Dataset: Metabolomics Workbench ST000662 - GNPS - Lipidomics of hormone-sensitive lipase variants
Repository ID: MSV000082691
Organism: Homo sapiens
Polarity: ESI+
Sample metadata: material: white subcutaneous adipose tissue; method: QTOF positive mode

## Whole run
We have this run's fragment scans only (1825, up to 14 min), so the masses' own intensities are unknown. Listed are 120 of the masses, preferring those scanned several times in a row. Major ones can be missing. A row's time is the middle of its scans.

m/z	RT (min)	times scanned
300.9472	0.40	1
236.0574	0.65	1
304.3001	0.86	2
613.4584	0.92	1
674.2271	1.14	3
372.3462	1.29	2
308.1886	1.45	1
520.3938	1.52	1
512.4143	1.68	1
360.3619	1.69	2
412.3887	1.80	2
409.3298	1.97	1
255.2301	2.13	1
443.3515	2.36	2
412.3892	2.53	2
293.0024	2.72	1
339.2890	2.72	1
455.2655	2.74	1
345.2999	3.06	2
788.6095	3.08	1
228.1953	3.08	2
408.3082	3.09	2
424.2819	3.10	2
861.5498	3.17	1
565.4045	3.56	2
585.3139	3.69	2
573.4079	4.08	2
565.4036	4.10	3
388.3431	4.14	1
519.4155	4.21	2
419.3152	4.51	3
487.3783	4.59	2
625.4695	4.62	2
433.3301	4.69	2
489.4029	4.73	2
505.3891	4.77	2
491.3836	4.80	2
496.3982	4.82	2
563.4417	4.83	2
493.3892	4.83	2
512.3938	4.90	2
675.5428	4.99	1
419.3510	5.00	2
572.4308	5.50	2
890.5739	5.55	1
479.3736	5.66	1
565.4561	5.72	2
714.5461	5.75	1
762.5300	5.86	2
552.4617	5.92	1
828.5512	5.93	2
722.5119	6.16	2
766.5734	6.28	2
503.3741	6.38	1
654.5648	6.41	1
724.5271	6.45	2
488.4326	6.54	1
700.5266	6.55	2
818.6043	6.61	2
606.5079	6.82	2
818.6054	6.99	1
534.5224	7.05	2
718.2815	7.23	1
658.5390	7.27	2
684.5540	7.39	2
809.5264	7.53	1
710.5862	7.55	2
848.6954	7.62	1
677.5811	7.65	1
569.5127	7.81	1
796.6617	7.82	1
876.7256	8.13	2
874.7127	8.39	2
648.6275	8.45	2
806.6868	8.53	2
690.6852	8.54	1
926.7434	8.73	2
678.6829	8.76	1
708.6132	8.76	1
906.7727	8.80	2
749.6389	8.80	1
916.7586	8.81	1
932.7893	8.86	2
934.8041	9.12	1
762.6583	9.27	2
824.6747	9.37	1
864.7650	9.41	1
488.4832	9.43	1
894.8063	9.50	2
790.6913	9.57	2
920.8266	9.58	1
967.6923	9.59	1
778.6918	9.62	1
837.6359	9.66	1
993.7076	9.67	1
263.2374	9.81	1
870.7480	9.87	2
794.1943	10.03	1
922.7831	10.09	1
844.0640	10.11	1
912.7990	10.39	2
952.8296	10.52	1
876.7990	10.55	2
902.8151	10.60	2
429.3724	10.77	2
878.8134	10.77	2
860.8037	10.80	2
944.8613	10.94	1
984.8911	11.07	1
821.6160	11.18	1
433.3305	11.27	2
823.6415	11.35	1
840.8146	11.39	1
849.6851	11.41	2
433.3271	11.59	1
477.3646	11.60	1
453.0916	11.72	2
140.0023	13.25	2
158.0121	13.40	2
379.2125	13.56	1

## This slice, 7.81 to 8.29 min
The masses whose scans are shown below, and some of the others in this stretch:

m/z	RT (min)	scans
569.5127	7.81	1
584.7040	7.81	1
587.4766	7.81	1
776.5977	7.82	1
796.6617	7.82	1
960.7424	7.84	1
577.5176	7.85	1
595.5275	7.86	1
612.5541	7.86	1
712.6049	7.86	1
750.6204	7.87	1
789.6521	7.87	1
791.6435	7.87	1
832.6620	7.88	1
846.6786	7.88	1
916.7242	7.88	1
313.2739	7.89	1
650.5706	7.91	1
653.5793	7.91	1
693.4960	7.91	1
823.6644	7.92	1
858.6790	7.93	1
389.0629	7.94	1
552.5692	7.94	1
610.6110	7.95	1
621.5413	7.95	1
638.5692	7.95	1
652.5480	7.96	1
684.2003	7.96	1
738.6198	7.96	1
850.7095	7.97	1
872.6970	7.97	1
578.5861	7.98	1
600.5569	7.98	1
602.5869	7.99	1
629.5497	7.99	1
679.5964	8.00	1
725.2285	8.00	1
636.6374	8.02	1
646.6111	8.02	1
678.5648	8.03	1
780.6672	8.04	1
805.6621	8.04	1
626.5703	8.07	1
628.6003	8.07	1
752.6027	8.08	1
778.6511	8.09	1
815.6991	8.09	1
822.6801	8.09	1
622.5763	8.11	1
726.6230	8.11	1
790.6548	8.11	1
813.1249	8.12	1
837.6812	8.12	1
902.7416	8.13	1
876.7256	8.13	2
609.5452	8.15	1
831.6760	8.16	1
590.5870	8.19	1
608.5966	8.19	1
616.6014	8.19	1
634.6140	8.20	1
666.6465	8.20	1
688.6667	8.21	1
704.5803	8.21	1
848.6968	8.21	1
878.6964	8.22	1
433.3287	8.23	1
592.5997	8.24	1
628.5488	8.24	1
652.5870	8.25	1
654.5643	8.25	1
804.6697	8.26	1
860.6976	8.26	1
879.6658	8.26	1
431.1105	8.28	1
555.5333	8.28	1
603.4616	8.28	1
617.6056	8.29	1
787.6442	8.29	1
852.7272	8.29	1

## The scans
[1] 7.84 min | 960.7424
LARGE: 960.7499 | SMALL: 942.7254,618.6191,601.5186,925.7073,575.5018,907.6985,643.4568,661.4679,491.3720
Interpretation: Mass differences fit H2O + NH3 to 925.7073. No formula scored well. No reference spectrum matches.

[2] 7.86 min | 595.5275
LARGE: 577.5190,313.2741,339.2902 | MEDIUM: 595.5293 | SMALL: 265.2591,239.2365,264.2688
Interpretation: Best ion formula, uncertain: C37H71O5+.
Fragment ions: m/z 239.2365 C16H31O+; m/z 313.2741 C19H37O3+; m/z 339.2902 C21H39O3+; m/z 577.5190 C37H69O4+ (loss of H2O); m/z 595.5293 C37H71O5+ (precursor)

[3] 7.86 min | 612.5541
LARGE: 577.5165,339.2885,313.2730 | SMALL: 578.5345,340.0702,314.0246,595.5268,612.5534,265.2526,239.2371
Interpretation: [M+NH4]+ of DG 16:0_18:1, C37H70O5 (rule-based lipid annotation). Chain lengths come from the fragments; sn-positions and double-bond positions are open.
Fragment ions: m/z 239.2371 C16H31O+; m/z 265.2526 C18H33O+; m/z 313.2730 C19H37O3+; m/z 339.2885 C21H39O3+; m/z 577.5165 C37H69O4+ (loss of H2O + NH3); m/z 595.5268 C37H71O5+ (loss of NH3); m/z 612.5534 C37H74NO5+ (precursor)

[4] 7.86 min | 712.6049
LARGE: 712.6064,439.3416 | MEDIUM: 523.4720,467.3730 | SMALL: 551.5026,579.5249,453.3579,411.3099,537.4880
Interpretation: Best ion formula, uncertain: C42H82NO7+.
Fragment ions: m/z 411.3099 C24H43O5+; m/z 439.3416 C26H47O5+; m/z 453.3579 C27H49O5+; m/z 467.3730 C28H51O5+; m/z 523.4720 C33H63O4+; m/z 537.4880 C34H65O4+; m/z 551.5026 C35H67O4+; m/z 712.6064 C42H82NO7+ (precursor)

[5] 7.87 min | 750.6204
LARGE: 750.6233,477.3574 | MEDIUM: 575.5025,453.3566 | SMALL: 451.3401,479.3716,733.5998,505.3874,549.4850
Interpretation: Best ion formula, uncertain: C45H84NO7+.
Fragment ions: m/z 451.3401 C27H47O5+; m/z 453.3566 C27H49O5+; m/z 477.3574 C29H49O5+; m/z 479.3716 C29H51O5+; m/z 505.3874 C31H53O5+; m/z 549.4850 C35H65O4+; m/z 575.5025 C37H67O4+; m/z 733.5998 C45H81O7+ (loss of NH3); m/z 750.6233 C45H84NO7+ (precursor)

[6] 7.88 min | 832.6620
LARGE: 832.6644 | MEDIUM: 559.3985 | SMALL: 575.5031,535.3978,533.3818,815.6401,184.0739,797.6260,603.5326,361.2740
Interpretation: Best ion formula, uncertain: C50H90NO8+.
Fragment ions: m/z 361.2740 C23H37O3+; m/z 533.3818 C32H53O6+; m/z 535.3978 C32H55O6+; m/z 559.3985 C34H55O6+; m/z 575.5031 C37H67O4+; m/z 603.5326 C39H71O4+; m/z 797.6260 C50H85O7+ (loss of H2O + NH3); m/z 815.6401 C50H87O8+ (loss of NH3); m/z 832.6644 C50H90NO8+ (precursor)

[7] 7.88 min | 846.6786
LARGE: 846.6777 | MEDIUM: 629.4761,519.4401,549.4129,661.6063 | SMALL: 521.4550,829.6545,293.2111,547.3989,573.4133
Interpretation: Best ion formula, uncertain: C51H92NO8+.
Fragment ions: m/z 293.2111 C18H29O3+; m/z 519.4401 C33H59O4+; m/z 521.4550 C33H61O4+; m/z 547.3989 C33H55O6+; m/z 549.4129 C33H57O6+; m/z 573.4133 C35H57O6+; m/z 629.4761 C39H65O6+; m/z 829.6545 C51H89O8+ (loss of NH3); m/z 846.6777 C51H92NO8+ (precursor)

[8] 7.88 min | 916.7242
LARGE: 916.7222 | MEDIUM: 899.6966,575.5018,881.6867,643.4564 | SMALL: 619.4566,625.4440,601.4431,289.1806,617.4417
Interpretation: Best ion formula, uncertain: C55H98NO9+.
Fragment ions: m/z 289.1806 C18H25O3+; m/z 575.5018 C37H67O4+; m/z 601.4431 C37H61O6+; m/z 617.4417 C37H61O7+; m/z 619.4566 C37H63O7+; m/z 643.4564 C39H63O7+; m/z 881.6867 C55H93O8+ (loss of H2O + NH3); m/z 899.6966 C55H95O9+ (loss of NH3); m/z 916.7222 C55H98NO9+ (precursor)

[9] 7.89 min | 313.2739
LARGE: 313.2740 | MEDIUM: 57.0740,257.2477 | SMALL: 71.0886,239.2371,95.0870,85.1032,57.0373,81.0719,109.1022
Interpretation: Best ion formula, uncertain: C19H37O3+. May be an in-source fragment.

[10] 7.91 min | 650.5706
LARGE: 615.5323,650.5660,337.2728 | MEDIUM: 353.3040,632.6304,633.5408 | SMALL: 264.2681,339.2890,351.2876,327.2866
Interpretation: The fragments point to diacylglycerol: DG 18:2_19:1, C40H72O5, [M+NH4]+.
Fragment ions: m/z 264.2681 C18H34N+; m/z 337.2728 C21H37O3+; m/z 339.2890 C21H39O3+; m/z 351.2876 C22H39O3+; m/z 353.3040 C22H41O3+; m/z 615.5323 C40H71O4+ (loss of H2O + NH3); m/z 650.5660 C40H76NO5+ (precursor)

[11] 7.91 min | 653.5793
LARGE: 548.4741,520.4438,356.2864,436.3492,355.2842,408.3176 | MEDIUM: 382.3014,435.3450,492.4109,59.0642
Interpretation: Best ion formula, uncertain: C39H77N2O5+. Another ion of the same compound would help confirm this.

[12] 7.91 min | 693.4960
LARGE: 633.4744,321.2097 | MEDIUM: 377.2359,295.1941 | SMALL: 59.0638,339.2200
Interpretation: Mass differences fit C2H4O2 to 633.4744. Ranked ion formulas (unconfirmed): C39H70N2O6P+, score 0.13. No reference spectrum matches.

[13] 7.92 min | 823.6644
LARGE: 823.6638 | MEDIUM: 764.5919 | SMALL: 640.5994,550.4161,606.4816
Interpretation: Lipid SM 41:1;O2 (C46H93N2O6P, [M+Na]+); chains and positions are not fixed.
Fragment ions: m/z 764.5919 C43H84NNaO6P+ (loss of C3H9N); m/z 823.6638 C46H93N2NaO6P+ (precursor)

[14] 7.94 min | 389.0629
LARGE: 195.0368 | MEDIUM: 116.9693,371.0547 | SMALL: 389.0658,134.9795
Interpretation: Possibly a dimer of the ion at 195.0368. Mass differences fit H2O to 371.0547. Ranked ion formulas (unconfirmed): C19H13F3N2O2P+, score 0.50. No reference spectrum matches.

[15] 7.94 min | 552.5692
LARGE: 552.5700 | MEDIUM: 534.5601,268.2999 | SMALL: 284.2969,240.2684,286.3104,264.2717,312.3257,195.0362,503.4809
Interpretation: C36H74NO2+; most likely C36H73NO2 as [M+H]+. No structure assigned.
Fragment ions: m/z 240.2684 C16H34N+; m/z 268.2999 C18H38N+; m/z 284.2969 C18H38NO+; m/z 286.3104 C18H40NO+; m/z 312.3257 C20H42NO+; m/z 534.5601 C36H72NO+ (loss of H2O); m/z 552.5700 C36H74NO2+ (precursor)

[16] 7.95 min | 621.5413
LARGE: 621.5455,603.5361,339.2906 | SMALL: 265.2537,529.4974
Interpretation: Ion formula C39H73O5+; adduct and structure open.
Fragment ions: m/z 265.2537 C18H33O+; m/z 339.2906 C21H39O3+; m/z 529.4974 C36H65O2+ (loss of C3H8O3); m/z 603.5361 C39H71O4+ (loss of H2O); m/z 621.5455 C39H73O5+ (precursor)

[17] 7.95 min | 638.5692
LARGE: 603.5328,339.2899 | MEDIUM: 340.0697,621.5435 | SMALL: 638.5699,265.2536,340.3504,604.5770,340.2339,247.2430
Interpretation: Fragments are those of a diacylglycerol. Mass fits DG 18:1_18:1, C39H72O5, as [M+NH4]+.
Fragment ions: m/z 247.2430 C18H31+; m/z 265.2536 C18H33O+; m/z 339.2899 C21H39O3+; m/z 603.5328 C39H71O4+ (loss of H2O + NH3); m/z 621.5435 C39H73O5+ (loss of NH3); m/z 638.5699 C39H76NO5+ (precursor)

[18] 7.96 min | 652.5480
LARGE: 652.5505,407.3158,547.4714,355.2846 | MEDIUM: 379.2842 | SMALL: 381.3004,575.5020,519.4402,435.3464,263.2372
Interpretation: [M+NH4]+ of TG 36:2, C39H70O6 (rule-based lipid annotation).
Fragment ions: m/z 263.2372 C18H31O+; m/z 355.2846 C21H39O4+; m/z 379.2842 C23H39O4+; m/z 381.3004 C23H41O4+; m/z 407.3158 C25H43O4+; m/z 435.3464 C27H47O4+; m/z 519.4402 C33H59O4+; m/z 547.4714 C35H63O4+; m/z 575.5020 C37H67O4+ (loss of C2H7NO2); m/z 652.5505 C39H74NO6+ (precursor)

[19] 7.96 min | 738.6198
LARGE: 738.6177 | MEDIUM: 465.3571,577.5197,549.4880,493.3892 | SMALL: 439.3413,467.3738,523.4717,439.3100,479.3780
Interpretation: No formula scored well. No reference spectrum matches. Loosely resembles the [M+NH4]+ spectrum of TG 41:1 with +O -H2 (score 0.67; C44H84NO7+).

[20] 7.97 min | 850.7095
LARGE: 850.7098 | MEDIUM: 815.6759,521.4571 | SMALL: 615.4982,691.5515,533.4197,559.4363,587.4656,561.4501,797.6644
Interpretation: Best ion formula, uncertain: C51H96NO8+.
Fragment ions: m/z 521.4571 C33H61O4+; m/z 533.4197 C33H57O5+; m/z 561.4501 C35H61O5+; m/z 691.5515 C42H75O7+; m/z 797.6644 C51H89O6+ (loss of 2 H2O + NH3); m/z 815.6759 C51H91O7+ (loss of H2O + NH3); m/z 850.7098 C51H96NO8+ (precursor)

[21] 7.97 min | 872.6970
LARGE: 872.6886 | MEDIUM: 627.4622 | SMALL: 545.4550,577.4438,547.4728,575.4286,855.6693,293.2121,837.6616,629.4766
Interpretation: Mass differences fit H2O + NH3 to 837.6616. No formula scored well. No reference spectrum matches. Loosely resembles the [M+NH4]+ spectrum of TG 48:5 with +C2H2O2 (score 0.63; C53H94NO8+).

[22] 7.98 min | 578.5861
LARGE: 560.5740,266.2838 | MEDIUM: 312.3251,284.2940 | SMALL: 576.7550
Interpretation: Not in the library, but it fragments like Cer 38:0;O2 offset by -18.0106 = -H2O. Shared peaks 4, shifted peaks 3. That gives C38H76NO2+. Reads as water lost: an anhydro form, or an in-source dehydration ion of the same compound. The formula is firmer than the structure.
Fragment ions: m/z 266.2838 C18H36N+; m/z 284.2940 C18H38NO+; m/z 312.3251 C20H42NO+; m/z 560.5740 C38H74NO+ (loss of H2O)

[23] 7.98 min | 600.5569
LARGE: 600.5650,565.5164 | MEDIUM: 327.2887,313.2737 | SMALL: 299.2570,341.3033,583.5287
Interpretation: DG 16:0_17:0, C36H70O5, [M+NH4]+; diacylglycerol by its class-specific fragments.
Fragment ions: m/z 299.2570 C18H35O3+; m/z 313.2737 C19H37O3+; m/z 327.2887 C20H39O3+; m/z 341.3033 C21H41O3+; m/z 565.5164 C36H69O4+ (loss of H2O + NH3); m/z 583.5287 C36H71O5+ (loss of NH3)

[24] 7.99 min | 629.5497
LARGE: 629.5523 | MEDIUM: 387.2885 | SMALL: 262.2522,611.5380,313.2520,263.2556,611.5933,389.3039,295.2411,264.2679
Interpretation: Ion formula C41H73O4+; adduct and structure open.
Fragment ions: m/z 295.2411 C22H31+; m/z 313.2520 C22H33O+; m/z 387.2885 C25H39O3+; m/z 389.3039 C25H41O3+; m/z 611.5380 C41H71O3+ (loss of H2O); m/z 629.5523 C41H73O4+ (precursor)

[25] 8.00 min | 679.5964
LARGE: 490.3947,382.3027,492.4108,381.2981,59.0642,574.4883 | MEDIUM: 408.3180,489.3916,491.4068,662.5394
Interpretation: Best ion formula, uncertain: C41H79N2O5+. Another ion of the same compound would help confirm this.

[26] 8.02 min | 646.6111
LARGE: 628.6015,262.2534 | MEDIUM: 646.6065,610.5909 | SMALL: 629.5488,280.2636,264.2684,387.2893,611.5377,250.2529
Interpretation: C42H80NO3+; most likely C42H79NO3 as [M+H]+. No structure assigned.
Fragment ions: m/z 250.2529 C17H32N+; m/z 262.2534 C18H32N+; m/z 264.2684 C18H34N+; m/z 280.2636 C18H34NO+; m/z 610.5909 C42H76NO+ (loss of 2 H2O); m/z 628.6015 C42H78NO2+ (loss of H2O)

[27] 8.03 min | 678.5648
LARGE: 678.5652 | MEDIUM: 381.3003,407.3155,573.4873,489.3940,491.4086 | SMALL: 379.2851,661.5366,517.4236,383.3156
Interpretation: Level 3: TG 38:3 | C41H72O6 | [M+NH4]+. Only the total of carbons and double bonds is known.
Fragment ions: m/z 379.2851 C23H39O4+; m/z 381.3003 C23H41O4+; m/z 383.3156 C23H43O4+; m/z 407.3155 C25H43O4+; m/z 489.3940 C31H53O4+; m/z 491.4086 C31H55O4+; m/z 517.4236 C33H57O4+; m/z 573.4873 C37H65O4+; m/z 678.5652 C41H76NO6+ (precursor)

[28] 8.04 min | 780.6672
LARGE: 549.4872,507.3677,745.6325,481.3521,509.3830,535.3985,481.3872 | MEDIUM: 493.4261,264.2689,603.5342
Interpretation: Best ion formula, uncertain: C47H90NO7+.
Fragment ions: m/z 264.2689 C18H34N+; m/z 481.3521 C28H49O6+; m/z 481.3872 C29H53O5+; m/z 493.4261 C31H57O4+; m/z 509.3830 C30H53O6+; m/z 549.4872 C35H65O4+; m/z 603.5342 C39H71O4+; m/z 745.6325 C47H85O6+ (loss of H2O + NH3)

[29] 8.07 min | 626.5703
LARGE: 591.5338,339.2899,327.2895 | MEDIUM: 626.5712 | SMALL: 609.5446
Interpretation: DG 17:0_18:1, C38H72O5, [M+NH4]+; diacylglycerol by its class-specific fragments.
Fragment ions: m/z 327.2895 C20H39O3+; m/z 339.2899 C21H39O3+; m/z 591.5338 C38H71O4+ (loss of H2O + NH3); m/z 609.5446 C38H73O5+ (loss of NH3); m/z 626.5712 C38H76NO5+ (precursor)

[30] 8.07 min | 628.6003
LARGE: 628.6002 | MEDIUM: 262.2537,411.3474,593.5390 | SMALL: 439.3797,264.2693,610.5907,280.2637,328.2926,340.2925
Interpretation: Elutes with scan 26, and together they fit one molecule, C42H79NO3, as [M+H]+ there and [M+H-H2O]+ here. So this ion is probably C42H78NO2+.
Fragment ions: m/z 262.2537 C18H32N+; m/z 264.2693 C18H34N+; m/z 280.2637 C18H34NO+; m/z 610.5907 C42H76NO+ (loss of H2O); m/z 628.6002 C42H78NO2+ (precursor)

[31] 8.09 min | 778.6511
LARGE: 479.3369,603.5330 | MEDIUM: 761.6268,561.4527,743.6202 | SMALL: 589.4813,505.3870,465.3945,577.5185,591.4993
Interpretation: Best ion formula, uncertain: C47H88NO7+.
Fragment ions: m/z 465.3945 C29H53O4+; m/z 479.3369 C28H47O6+; m/z 505.3870 C31H53O5+; m/z 561.4527 C35H61O5+; m/z 577.5185 C37H69O4+; m/z 589.4813 C37H65O5+; m/z 591.4993 C37H67O5+; m/z 603.5330 C39H71O4+; m/z 743.6202 C47H83O6+ (loss of H2O + NH3); m/z 761.6268 C47H85O7+ (loss of NH3)

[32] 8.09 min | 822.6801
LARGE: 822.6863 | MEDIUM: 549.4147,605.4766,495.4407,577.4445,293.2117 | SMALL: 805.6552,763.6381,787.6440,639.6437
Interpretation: Best ion formula, uncertain: C49H92NO8+.
Fragment ions: m/z 293.2117 C18H29O3+; m/z 495.4407 C31H59O4+; m/z 549.4147 C33H57O6+; m/z 577.4445 C35H61O6+; m/z 605.4766 C37H65O6+; m/z 639.6437 C45H83O+; m/z 763.6381 C46H85NO7+•; m/z 787.6440 C49H87O7+ (loss of H2O + NH3); m/z 805.6552 C49H89O8+ (loss of NH3); m/z 822.6863 C49H92NO8+ (precursor)

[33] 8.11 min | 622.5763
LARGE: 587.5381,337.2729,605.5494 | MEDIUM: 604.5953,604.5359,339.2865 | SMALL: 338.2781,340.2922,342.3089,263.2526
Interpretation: Mass differences fit NH3 to 605.5494. Ranked ion formulas (unconfirmed): C39H76NO4+, score 0.89. If right, neutral C39H72O4, [M+NH4]+. If C39H76NO4+: fragments: 605.5494 C39H73O4+, 587.5381 C39H71O3+, 337.2729 C21H37O3+. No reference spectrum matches.

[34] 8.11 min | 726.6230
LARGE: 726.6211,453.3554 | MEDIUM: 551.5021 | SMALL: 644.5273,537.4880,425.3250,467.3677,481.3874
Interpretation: Best ion formula, uncertain: C43H84NO7+.
Fragment ions: m/z 425.3250 C25H45O5+; m/z 453.3554 C27H49O5+; m/z 481.3874 C29H53O5+; m/z 537.4880 C34H65O4+; m/z 551.5021 C35H67O4+; m/z 726.6211 C43H84NO7+ (precursor)

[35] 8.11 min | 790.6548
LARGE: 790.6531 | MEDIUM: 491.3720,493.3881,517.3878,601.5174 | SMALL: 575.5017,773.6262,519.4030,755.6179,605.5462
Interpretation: Best ion formula, uncertain: C48H88NO7+.
Fragment ions: m/z 491.3720 C30H51O5+; m/z 493.3881 C30H53O5+; m/z 517.3878 C32H53O5+; m/z 519.4030 C32H55O5+; m/z 575.5017 C37H67O4+; m/z 601.5174 C39H69O4+; m/z 755.6179 C48H83O6+ (loss of H2O + NH3); m/z 773.6262 C48H85O7+ (loss of NH3); m/z 790.6531 C48H88NO7+ (precursor)

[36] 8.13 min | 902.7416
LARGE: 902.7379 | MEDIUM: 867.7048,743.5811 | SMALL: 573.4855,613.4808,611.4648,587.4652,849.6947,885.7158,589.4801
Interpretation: Mass differences fit NH3 to 885.7158, H2O + NH3 to 867.7048. No formula scored well. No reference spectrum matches.

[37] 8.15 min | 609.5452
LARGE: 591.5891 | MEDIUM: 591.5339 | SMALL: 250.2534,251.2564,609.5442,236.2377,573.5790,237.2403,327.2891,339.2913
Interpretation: Appears at about the same time as scan 29, and the two masses fit one molecule, C38H72O5, as [M+NH4]+ there and [M+H]+ here. The ion is then C38H73O5+.

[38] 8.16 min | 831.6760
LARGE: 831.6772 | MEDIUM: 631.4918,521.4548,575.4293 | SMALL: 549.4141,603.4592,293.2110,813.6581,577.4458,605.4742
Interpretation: Best ion formula, uncertain: C50H91N2O7+. Another ion of the same compound would help confirm this.
Fragment ions: m/z 293.2110 C18H29O3+; m/z 549.4141 C33H57O6+; m/z 575.4293 C35H59O6+; m/z 577.4458 C35H61O6+; m/z 603.4592 C37H63O6+; m/z 631.4918 C39H67O6+; m/z 831.6772 C50H91N2O7+ (precursor)

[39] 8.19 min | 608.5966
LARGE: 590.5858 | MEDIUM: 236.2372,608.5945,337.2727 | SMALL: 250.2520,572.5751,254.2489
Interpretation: A weak lead: Cer 39:1;O2, C39H77NO3, [M+H]+.
Fragment ions: m/z 236.2372 C16H30N+; m/z 250.2520 C17H32N+; m/z 254.2489 C16H32NO+; m/z 572.5751 C39H74NO+ (loss of 2 H2O); m/z 590.5858 C39H76NO2+ (loss of H2O); m/z 608.5945 C39H78NO3+ (precursor)

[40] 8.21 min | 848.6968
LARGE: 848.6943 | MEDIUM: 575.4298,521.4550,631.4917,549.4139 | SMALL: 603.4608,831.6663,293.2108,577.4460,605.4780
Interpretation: Best ion formula, uncertain: C51H94NO8+.
Fragment ions: m/z 293.2108 C18H29O3+; m/z 521.4550 C33H61O4+; m/z 549.4139 C33H57O6+; m/z 575.4298 C35H59O6+; m/z 577.4460 C35H61O6+; m/z 603.4608 C37H63O6+; m/z 605.4780 C37H65O6+; m/z 631.4917 C39H67O6+; m/z 848.6943 C51H94NO8+ (precursor)

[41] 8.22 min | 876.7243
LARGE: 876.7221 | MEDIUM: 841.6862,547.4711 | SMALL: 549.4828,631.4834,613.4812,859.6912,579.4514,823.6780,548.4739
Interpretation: Best ion formula, uncertain: C53H96NO8+. What was isolated is the M+2 isotope of that ion.

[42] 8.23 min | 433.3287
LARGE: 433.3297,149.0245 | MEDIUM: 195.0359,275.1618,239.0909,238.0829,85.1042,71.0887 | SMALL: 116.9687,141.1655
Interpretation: Best ion formula, uncertain: C27H45O4+. This spectrum alone may not be enough to confirm it.

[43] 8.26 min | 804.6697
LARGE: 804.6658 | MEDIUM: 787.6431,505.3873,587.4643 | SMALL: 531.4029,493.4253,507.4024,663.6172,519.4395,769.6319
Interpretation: Mass differences fit NH3 to 787.6431, H2O + NH3 to 769.6319. No formula scored well. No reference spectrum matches. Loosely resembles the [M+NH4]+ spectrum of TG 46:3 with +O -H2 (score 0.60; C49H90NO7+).

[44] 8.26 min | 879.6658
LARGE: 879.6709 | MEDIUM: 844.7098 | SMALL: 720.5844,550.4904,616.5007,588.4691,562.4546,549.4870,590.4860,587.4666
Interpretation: Ion formula C53H92NaO8+; adduct and structure open. Another ion of the same compound would help confirm this.

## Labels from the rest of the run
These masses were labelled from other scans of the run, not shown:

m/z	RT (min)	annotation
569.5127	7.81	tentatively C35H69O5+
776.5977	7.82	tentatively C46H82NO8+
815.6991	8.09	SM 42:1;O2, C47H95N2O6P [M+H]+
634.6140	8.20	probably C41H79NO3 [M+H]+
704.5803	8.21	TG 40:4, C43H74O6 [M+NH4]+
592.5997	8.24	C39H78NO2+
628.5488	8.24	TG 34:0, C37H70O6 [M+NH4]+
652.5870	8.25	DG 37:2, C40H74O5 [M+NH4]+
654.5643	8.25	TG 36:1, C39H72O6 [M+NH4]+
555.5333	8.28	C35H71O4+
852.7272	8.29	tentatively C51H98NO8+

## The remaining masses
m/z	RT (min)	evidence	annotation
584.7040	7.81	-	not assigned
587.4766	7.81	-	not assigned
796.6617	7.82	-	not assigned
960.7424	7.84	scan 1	not assigned
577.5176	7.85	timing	probably [M+H-H2O]+ of the molecule that gives 612.5541 (DG 16:0_18:1)
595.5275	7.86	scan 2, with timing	probably [M+H]+ of the molecule that gives 612.5541 (DG 16:0_18:1)
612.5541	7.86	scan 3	DG 16:0_18:1, C37H70O5 [M+NH4]+
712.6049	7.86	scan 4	tentatively C42H82NO7+
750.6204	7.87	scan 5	tentatively C45H84NO7+
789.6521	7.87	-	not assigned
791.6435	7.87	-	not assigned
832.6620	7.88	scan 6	tentatively C50H90NO8+
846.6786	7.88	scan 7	tentatively C51H92NO8+
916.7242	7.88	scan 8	tentatively C55H98NO9+
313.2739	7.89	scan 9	tentatively C19H37O3+
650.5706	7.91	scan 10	DG 18:2_19:1, C40H72O5 [M+NH4]+
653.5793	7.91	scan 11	tentatively C39H77N2O5+
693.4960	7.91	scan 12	not assigned
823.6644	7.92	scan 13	SM 41:1;O2, C46H93N2O6P [M+Na]+
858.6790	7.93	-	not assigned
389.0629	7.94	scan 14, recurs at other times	not assigned (perhaps background, or a peak's tail)
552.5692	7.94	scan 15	probably C36H73NO2 [M+H]+
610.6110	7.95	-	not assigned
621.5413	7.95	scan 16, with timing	probably [M+H]+ of the molecule that gives 638.5692 (DG 18:1_18:1)
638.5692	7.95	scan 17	DG 18:1_18:1, C39H72O5 [M+NH4]+
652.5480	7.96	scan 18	TG 36:2, C39H70O6 [M+NH4]+
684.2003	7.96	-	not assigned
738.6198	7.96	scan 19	not assigned
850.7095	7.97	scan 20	tentatively C51H96NO8+
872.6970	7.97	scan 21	not assigned
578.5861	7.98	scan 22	C38H76NO2+
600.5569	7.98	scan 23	DG 16:0_17:0, C36H70O5 [M+NH4]+
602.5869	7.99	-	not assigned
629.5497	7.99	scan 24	C41H73O4+
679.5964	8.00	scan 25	tentatively C41H79N2O5+
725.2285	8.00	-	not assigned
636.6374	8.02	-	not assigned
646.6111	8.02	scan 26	probably C42H79NO3 [M+H]+
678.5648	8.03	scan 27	TG 38:3, C41H72O6 [M+NH4]+
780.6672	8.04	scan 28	tentatively C47H90NO7+
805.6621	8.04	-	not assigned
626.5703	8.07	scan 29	DG 17:0_18:1, C38H72O5 [M+NH4]+
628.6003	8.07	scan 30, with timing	probably [M+H-H2O]+ of the molecule that gives 646.6111 (C42H79NO3)
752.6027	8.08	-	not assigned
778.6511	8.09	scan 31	tentatively C47H88NO7+
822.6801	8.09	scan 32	tentatively C49H92NO8+
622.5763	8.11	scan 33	not assigned
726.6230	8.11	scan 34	tentatively C43H84NO7+
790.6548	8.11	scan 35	tentatively C48H88NO7+
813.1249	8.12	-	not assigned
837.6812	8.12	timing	probably [M+Na]+ of the molecule that gives 815.6991 (SM 42:1;O2)
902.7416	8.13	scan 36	not assigned
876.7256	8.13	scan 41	perhaps an isotope peak of C53H96NO8+
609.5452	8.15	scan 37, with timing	probably [M+H]+ of the molecule that gives 626.5703 (DG 17:0_18:1)
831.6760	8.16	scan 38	tentatively C50H91N2O7+
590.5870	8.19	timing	probably [M+H-H2O]+ of the molecule that gives 608.5966 (tentatively Cer 39:1;O2)
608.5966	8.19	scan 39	tentatively Cer 39:1;O2, C39H77NO3 [M+H]+
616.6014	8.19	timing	probably [M+H-H2O]+ of the molecule that gives 634.6140 (C41H79NO3)
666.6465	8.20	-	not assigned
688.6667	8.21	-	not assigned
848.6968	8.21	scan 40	tentatively C51H94NO8+
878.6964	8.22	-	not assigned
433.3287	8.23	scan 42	tentatively C27H45O4+
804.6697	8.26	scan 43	not assigned
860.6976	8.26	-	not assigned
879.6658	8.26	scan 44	probably C53H92NaO8+
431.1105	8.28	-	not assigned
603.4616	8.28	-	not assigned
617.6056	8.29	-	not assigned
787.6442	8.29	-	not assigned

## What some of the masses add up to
- At 7.86 min, 3 masses probably come from one molecule, DG 16:0_18:1 (C37H70O5): 612.5541 [M+NH4]+, 595.5275 [M+H]+ and 577.5176 [M+H-H2O]+.
- At 7.95 min, 2 masses probably come from one molecule, DG 18:1_18:1 (C39H72O5): 638.5692 [M+NH4]+ and 621.5413 [M+H]+.
- At 8.02 min, 2 masses probably come from one molecule, C42H79NO3: 646.6111 [M+H]+ and 628.6003 [M+H-H2O]+.
- At 8.07 min, 2 masses probably come from one molecule, DG 17:0_18:1 (C38H72O5): 626.5703 [M+NH4]+ and 609.5452 [M+H]+.
- At 8.09 min, 2 masses probably come from one molecule, SM 42:1;O2 (C47H95N2O6P): 815.6991 [M+H]+ and 837.6812 [M+Na]+.
- At 8.19 min, 2 masses probably come from one molecule, tentatively Cer 39:1;O2 (C39H77NO3): 608.5966 [M+H]+ and 590.5870 [M+H-H2O]+.
- At 8.20 min, 2 masses probably come from one molecule, C41H79NO3: 634.6140 [M+H]+ and 616.6014 [M+H-H2O]+.